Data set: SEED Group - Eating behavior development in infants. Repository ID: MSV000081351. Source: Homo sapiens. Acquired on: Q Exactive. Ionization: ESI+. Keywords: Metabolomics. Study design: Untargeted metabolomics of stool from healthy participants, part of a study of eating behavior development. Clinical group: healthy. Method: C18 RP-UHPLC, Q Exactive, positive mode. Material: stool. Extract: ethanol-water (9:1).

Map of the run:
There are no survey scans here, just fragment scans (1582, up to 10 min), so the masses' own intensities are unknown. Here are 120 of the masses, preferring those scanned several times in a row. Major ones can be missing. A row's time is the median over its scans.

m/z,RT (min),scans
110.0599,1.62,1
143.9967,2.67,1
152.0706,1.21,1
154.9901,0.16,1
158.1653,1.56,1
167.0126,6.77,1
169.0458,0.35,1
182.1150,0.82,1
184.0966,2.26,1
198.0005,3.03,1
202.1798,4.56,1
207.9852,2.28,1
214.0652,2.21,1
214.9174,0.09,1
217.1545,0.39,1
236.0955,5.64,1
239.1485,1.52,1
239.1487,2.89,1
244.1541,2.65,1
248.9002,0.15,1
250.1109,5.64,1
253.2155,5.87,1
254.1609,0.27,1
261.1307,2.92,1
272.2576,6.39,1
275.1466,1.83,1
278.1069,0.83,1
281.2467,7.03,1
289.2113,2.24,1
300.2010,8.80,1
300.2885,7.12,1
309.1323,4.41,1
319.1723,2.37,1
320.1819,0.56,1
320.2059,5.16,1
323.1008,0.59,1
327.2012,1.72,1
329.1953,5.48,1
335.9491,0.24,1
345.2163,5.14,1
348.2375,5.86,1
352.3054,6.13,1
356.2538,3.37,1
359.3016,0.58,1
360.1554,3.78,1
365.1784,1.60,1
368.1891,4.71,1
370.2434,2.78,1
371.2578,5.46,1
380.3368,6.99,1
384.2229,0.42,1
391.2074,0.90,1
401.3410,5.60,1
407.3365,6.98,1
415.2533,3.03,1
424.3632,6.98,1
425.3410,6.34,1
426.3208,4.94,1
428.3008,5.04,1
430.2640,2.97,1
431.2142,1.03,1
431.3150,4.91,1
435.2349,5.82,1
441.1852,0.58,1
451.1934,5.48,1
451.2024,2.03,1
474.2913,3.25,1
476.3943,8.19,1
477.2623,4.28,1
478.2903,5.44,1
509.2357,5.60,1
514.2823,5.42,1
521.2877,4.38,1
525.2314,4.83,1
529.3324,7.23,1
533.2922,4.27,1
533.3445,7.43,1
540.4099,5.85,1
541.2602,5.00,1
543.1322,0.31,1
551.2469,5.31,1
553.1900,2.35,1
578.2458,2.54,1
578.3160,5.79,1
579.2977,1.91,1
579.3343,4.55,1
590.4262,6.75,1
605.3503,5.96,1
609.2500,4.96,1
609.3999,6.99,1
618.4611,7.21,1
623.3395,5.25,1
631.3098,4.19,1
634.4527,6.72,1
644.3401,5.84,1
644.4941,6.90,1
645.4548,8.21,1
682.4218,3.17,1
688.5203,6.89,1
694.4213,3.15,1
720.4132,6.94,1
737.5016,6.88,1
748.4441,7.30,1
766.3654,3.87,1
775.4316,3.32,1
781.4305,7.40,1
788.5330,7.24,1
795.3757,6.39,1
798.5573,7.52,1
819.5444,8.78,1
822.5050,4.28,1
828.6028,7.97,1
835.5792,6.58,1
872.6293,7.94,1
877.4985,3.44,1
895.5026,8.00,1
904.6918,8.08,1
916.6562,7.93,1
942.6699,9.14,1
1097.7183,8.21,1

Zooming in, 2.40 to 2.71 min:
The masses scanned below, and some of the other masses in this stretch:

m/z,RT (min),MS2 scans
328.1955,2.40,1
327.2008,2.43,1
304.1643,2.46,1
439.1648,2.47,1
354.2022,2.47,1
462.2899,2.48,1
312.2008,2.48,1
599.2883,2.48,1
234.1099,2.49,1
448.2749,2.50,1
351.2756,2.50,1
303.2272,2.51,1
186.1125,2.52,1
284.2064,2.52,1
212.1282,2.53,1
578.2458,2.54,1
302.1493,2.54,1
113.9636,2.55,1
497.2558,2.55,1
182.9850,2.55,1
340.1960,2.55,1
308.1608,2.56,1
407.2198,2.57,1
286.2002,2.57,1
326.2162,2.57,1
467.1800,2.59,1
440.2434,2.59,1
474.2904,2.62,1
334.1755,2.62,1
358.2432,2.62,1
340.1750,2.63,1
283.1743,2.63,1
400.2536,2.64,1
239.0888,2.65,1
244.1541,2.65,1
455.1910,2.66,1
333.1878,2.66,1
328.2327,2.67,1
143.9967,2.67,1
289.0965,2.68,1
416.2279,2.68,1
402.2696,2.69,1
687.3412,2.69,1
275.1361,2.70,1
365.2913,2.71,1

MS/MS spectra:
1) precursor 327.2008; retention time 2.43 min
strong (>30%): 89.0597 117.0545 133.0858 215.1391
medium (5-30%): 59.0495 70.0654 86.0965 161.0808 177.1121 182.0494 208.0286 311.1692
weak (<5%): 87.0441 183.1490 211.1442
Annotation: By mass alone: 117.0545 C5H9O3+, 89.0597 C4H9O2+, 86.0965 C5H12N+, 70.0654 C4H8N+, 59.0495 C3H7O+. No confident formula. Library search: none.

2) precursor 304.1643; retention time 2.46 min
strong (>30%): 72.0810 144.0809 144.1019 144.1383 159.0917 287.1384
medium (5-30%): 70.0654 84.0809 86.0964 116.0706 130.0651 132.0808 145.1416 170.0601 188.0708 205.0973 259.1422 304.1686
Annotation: Neutral losses: NH3 to 287.1384. Likely Val-trp, CC(C)C(N)C(=O)NC(Cc1c[nH]c2ccccc12)C(=O)O or a close isomer (C16H21N3O3, [M+H]+). Class: Carboxylic acids and derivatives.

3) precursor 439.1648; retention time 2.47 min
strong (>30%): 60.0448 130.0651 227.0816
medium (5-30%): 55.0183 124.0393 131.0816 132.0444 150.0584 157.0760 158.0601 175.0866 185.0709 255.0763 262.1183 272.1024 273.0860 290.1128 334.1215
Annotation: Likely formula C19H26N4O6S ([M+H]+, ion C19H27N4O6S+). Class: Carboxylic acids and derivatives.
Chance of each structure for C19H26N4O6S [M+H]+:
  CSCCC(NC(=O)C(CC1(O)C=Nc2ccccc21)NC(=O)C(N)CO)C(=O)O (in silico), p=0.12
  something else, p=0.88

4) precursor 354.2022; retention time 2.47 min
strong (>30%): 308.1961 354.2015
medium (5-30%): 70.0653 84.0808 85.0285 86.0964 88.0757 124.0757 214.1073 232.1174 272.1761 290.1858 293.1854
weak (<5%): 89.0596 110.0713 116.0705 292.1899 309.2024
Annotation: Formula C17H27N3O5 ([M+H]+), rings plus double bonds: 6. No structure assigned.

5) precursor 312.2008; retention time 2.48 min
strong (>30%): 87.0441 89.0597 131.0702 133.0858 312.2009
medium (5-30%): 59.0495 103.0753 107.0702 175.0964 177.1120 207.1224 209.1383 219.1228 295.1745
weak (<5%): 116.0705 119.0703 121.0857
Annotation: Likely formula C13H26O7 ([M+NH4]+, ion C13H30NO7+).
Chance of each structure for C13H26O7 [M+NH4]+:
  COCCOCCOCCOCCOCCC(=O)OC, p=0.29
  OCCOCCOCCOCCOCCOCC1CO1, p=0.04
  COCCOCCOCCOCCOCCOCC=O, p=0.04
  something else, p=0.63

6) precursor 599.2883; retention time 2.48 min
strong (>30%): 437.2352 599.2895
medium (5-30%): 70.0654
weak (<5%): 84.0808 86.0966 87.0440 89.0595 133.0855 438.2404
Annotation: Neutral losses: C6H10O5 to 437.2352. By mass alone: 89.0595 C4H9O2+, 87.0440 C4H7O2+, 86.0966 C5H12N+, 70.0654 C4H8N+. No confident formula. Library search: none.

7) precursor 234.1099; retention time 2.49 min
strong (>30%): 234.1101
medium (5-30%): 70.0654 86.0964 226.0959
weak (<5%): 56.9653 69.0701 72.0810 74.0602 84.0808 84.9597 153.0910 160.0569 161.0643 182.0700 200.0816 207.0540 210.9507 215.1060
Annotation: Best ion formula, uncertain: C11H17NNaO3+.
Chance of each structure for C11H17NO3 [M+Na]+:
  Methoxamine, COc1ccc(OC)c(C(O)C(C)N)c1, p=0.22
  Mescaline, COc1cc(CCN)cc(OC)c1OC, p=0.05
  something else, p=0.73

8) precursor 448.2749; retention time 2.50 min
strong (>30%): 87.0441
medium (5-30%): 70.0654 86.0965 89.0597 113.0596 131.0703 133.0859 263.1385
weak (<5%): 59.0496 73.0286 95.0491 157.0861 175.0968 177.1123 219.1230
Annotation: Best ion formula, uncertain: C18H42NO11+.

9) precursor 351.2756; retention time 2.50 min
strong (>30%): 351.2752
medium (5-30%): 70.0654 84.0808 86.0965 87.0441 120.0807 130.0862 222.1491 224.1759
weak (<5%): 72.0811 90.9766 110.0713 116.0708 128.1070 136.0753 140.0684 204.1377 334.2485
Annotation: Level 4: C19H34N4O2 | [M+H]+.

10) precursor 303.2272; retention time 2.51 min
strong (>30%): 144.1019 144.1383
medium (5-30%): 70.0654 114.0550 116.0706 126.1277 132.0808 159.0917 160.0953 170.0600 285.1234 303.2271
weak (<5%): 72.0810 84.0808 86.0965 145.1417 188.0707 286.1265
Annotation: Likely formula C15H30N2O4 ([M+H]+, ion C15H31N2O4+). Class: Carboxylic acids and derivatives.

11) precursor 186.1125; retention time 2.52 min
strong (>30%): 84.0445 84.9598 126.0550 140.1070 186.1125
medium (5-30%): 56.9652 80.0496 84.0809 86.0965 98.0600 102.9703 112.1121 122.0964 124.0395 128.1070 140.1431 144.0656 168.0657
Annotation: Neutral losses: C3H6 to 144.0656, CH2O2 to 140.1070, CH2O2 + H2O to 122.0964. Likely formula C9H15NO3 ([M+H]+, ion C9H16NO3+).

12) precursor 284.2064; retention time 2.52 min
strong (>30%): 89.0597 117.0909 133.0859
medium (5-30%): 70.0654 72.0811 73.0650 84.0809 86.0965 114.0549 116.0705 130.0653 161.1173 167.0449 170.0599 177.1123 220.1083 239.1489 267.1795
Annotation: Composition C12H30NO6+; not identified further. Class: Organooxygen compounds.

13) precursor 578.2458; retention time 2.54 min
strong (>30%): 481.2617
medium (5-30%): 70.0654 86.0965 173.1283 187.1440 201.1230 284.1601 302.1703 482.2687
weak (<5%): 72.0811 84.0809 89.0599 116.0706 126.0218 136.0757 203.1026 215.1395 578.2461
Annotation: Best ion formula, uncertain: C20H45NNaO14S+. Another ion of the same compound would help confirm this.

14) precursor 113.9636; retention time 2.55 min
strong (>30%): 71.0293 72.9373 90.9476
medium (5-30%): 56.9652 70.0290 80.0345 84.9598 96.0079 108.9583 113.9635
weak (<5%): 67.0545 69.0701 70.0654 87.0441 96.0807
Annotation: Likely iron adduct ion: FeC2H4NO+.

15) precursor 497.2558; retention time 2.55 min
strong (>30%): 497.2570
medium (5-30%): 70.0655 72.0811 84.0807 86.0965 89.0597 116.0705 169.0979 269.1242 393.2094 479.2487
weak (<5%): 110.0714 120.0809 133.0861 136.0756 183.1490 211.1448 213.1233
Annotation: By mass alone: 116.0705 C5H10NO2+, 89.0597 C4H9O2+, 86.0965 C5H12N+, 84.0807 C5H10N+, 70.0655 C4H8N+. No confident formula. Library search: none.

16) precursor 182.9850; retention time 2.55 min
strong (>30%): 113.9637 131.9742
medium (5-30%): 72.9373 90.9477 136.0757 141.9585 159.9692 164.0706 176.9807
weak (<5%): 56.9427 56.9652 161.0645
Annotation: Reads as inorganic or metal-containing ion.

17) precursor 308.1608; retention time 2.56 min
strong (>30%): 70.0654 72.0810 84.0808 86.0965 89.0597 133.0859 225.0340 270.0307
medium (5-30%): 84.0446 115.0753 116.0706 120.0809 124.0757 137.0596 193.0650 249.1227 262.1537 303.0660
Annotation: By mass alone: 89.0597 C4H9O2+, 86.0965 C5H12N+, 84.0808 C5H10N+, 72.0810 C4H10N+, 70.0654 C4H8N+. Formula candidates: C15H22N3O4+ 0.60. If right, neutral C15H21N3O4, [M+H]+. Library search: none.

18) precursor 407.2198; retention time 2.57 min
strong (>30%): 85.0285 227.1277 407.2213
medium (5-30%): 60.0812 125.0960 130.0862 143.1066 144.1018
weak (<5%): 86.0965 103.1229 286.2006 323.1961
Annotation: Likely formula C18H34N2O6S ([M+H]+, ion C18H35N2O6S+).
Chance of each structure for C18H34N2O6S [M+H]+:
  CCCCCC(CC(=O)OC(CC(=O)[O-])C[N+](C)(C)C)SCC(N)C(=O)O (in silico), p=0.19
  something else, p=0.81

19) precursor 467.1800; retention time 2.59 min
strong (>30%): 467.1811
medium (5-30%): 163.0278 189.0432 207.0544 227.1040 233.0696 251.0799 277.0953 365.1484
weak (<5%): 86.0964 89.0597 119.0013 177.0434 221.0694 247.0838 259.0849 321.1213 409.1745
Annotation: Neutral losses: C6H10O4 to 321.1213. By mass alone: 89.0597 C4H9O2+, 86.0964 C5H12N+. No confident formula. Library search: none.

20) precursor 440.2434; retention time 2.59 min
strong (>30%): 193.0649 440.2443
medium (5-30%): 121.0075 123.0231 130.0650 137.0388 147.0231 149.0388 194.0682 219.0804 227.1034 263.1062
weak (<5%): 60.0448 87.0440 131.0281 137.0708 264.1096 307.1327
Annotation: By mass alone: 130.0650 C9H8N+, 87.0440 C4H7O2+, 60.0448 C2H6NO+. No confident formula. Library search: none.

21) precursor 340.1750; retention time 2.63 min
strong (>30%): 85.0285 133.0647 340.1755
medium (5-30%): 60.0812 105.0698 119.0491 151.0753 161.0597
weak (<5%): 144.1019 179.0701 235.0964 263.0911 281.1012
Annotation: Composition C17H26NO6+; not identified further. Class: Fatty Acyls.

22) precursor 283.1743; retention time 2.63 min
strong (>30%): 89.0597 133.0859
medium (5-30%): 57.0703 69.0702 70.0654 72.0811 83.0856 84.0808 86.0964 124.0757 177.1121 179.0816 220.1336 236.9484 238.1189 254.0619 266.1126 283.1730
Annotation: By mass alone: 89.0597 C4H9O2+, 86.0964 C5H12N+, 84.0808 C5H10N+, 70.0654 C4H8N+, 69.0702 C5H9+. No confident formula. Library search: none.

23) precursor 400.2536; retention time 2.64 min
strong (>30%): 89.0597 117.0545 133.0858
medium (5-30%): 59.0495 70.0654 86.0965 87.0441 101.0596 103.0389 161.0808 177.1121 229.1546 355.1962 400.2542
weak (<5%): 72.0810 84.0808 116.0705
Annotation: Neutral losses: C2H7N to 355.1962. Likely formula C17H34O9 ([M+NH4]+, ion C17H38NO9+). Class: Carboxylic acids and derivatives.
Chance of each structure for C17H34O9 [M+NH4]+:
  CCOCCOCCOCCOCCOCCOCCOCC(=O)OC, p=0.50
  CCOC(=O)CCOCCOCCOCCOCCOCCOCCO, p=0.14
  something else, p=0.36

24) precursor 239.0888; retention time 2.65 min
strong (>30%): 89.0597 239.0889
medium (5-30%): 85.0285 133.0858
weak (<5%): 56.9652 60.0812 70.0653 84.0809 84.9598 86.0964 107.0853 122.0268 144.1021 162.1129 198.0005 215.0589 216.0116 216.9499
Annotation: Best ion formula, uncertain: C10H16NaO5+.

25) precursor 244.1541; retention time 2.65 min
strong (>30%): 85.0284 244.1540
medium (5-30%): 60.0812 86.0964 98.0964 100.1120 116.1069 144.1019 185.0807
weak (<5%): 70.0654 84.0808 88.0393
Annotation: [M+H]+ of CAR 5:1, C12H21NO4 (rule-based lipid annotation).

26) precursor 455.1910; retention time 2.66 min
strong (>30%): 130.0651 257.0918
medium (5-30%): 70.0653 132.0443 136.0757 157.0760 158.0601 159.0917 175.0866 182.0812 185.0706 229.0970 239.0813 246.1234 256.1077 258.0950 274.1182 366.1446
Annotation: Likely formula C23H26N4O6 ([M+H]+, ion C23H27N4O6+).

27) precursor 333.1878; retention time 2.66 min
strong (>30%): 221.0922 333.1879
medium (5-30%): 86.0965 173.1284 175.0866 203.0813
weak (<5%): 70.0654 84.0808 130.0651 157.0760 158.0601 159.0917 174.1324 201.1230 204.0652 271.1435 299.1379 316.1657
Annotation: By mass alone: 130.0651 C9H8N+, 86.0965 C5H12N+, 84.0808 C5H10N+, 70.0654 C4H8N+. No confident formula. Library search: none.

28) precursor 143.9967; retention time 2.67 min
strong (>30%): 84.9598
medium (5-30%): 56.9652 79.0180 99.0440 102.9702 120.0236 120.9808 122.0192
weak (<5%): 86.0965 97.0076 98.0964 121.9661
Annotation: Reads as inorganic or metal-containing ion.

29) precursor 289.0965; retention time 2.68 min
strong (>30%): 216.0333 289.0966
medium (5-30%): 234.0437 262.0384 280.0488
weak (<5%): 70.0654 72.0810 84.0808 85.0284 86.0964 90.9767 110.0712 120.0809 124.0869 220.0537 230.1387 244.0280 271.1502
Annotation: By mass alone: 120.0809 C8H10N+, 86.0964 C5H12N+, 85.0284 C4H5O2+, 84.0808 C5H10N+, 70.0654 C4H8N+. No confident formula. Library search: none.

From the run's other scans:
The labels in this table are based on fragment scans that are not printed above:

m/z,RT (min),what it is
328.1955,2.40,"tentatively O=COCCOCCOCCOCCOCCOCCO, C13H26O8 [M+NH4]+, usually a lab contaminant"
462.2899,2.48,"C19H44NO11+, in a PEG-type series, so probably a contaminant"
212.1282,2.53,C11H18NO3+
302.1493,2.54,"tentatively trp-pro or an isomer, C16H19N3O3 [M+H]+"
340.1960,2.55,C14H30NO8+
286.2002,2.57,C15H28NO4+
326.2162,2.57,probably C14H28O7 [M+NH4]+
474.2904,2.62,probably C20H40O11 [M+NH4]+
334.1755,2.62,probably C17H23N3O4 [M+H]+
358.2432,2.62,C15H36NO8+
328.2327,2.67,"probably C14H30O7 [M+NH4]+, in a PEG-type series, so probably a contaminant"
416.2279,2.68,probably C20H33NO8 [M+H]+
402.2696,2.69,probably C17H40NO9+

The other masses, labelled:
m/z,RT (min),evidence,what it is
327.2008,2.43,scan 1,unknown
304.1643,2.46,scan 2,"likely Val-trp or an isomer, C16H21N3O3 [M+H]+"
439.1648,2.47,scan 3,probably C19H26N4O6S [M+H]+
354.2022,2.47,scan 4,probably C17H27N3O5 [M+H]+
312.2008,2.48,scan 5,probably C13H26O7 [M+NH4]+
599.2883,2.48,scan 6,unknown
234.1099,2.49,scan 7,tentatively C11H17NNaO3+
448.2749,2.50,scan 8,tentatively C18H42NO11+
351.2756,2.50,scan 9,probably C19H34N4O2 [M+H]+
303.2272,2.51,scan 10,probably C15H30N2O4 [M+H]+
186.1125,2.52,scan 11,probably C9H15NO3 [M+H]+
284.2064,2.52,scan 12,"C12H30NO6+, in a PEG-type series, so probably a contaminant"
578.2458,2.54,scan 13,tentatively C20H45NNaO14S+
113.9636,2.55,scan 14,probably an iron adduct ion
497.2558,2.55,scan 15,unknown
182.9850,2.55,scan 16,probably an inorganic or metal-containing ion
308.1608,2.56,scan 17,unknown
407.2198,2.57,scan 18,probably C18H34N2O6S [M+H]+
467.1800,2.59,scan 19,unknown
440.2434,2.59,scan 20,unknown
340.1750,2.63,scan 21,C17H26NO6+
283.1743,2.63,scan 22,unknown
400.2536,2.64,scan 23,probably C17H34O9 [M+NH4]+
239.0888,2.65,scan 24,tentatively C10H16NaO5+
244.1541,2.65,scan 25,"CAR 5:1, C12H21NO4 [M+H]+"
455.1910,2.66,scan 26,probably C23H26N4O6 [M+H]+
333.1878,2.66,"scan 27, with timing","probably [M+Na]+ of the molecule that gives 328.2327 (C14H30O7), in a PEG-type series, so probably a contaminant"
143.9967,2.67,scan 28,probably an inorganic or metal-containing ion
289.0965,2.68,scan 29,unknown
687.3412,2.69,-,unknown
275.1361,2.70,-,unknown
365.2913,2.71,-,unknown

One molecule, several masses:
- At 2.67 min, 2 masses probably come from one molecule, C14H30O7, in a PEG-type series, so probably a contaminant: 328.2327 [M+NH4]+ and 333.1878 [M+Na]+.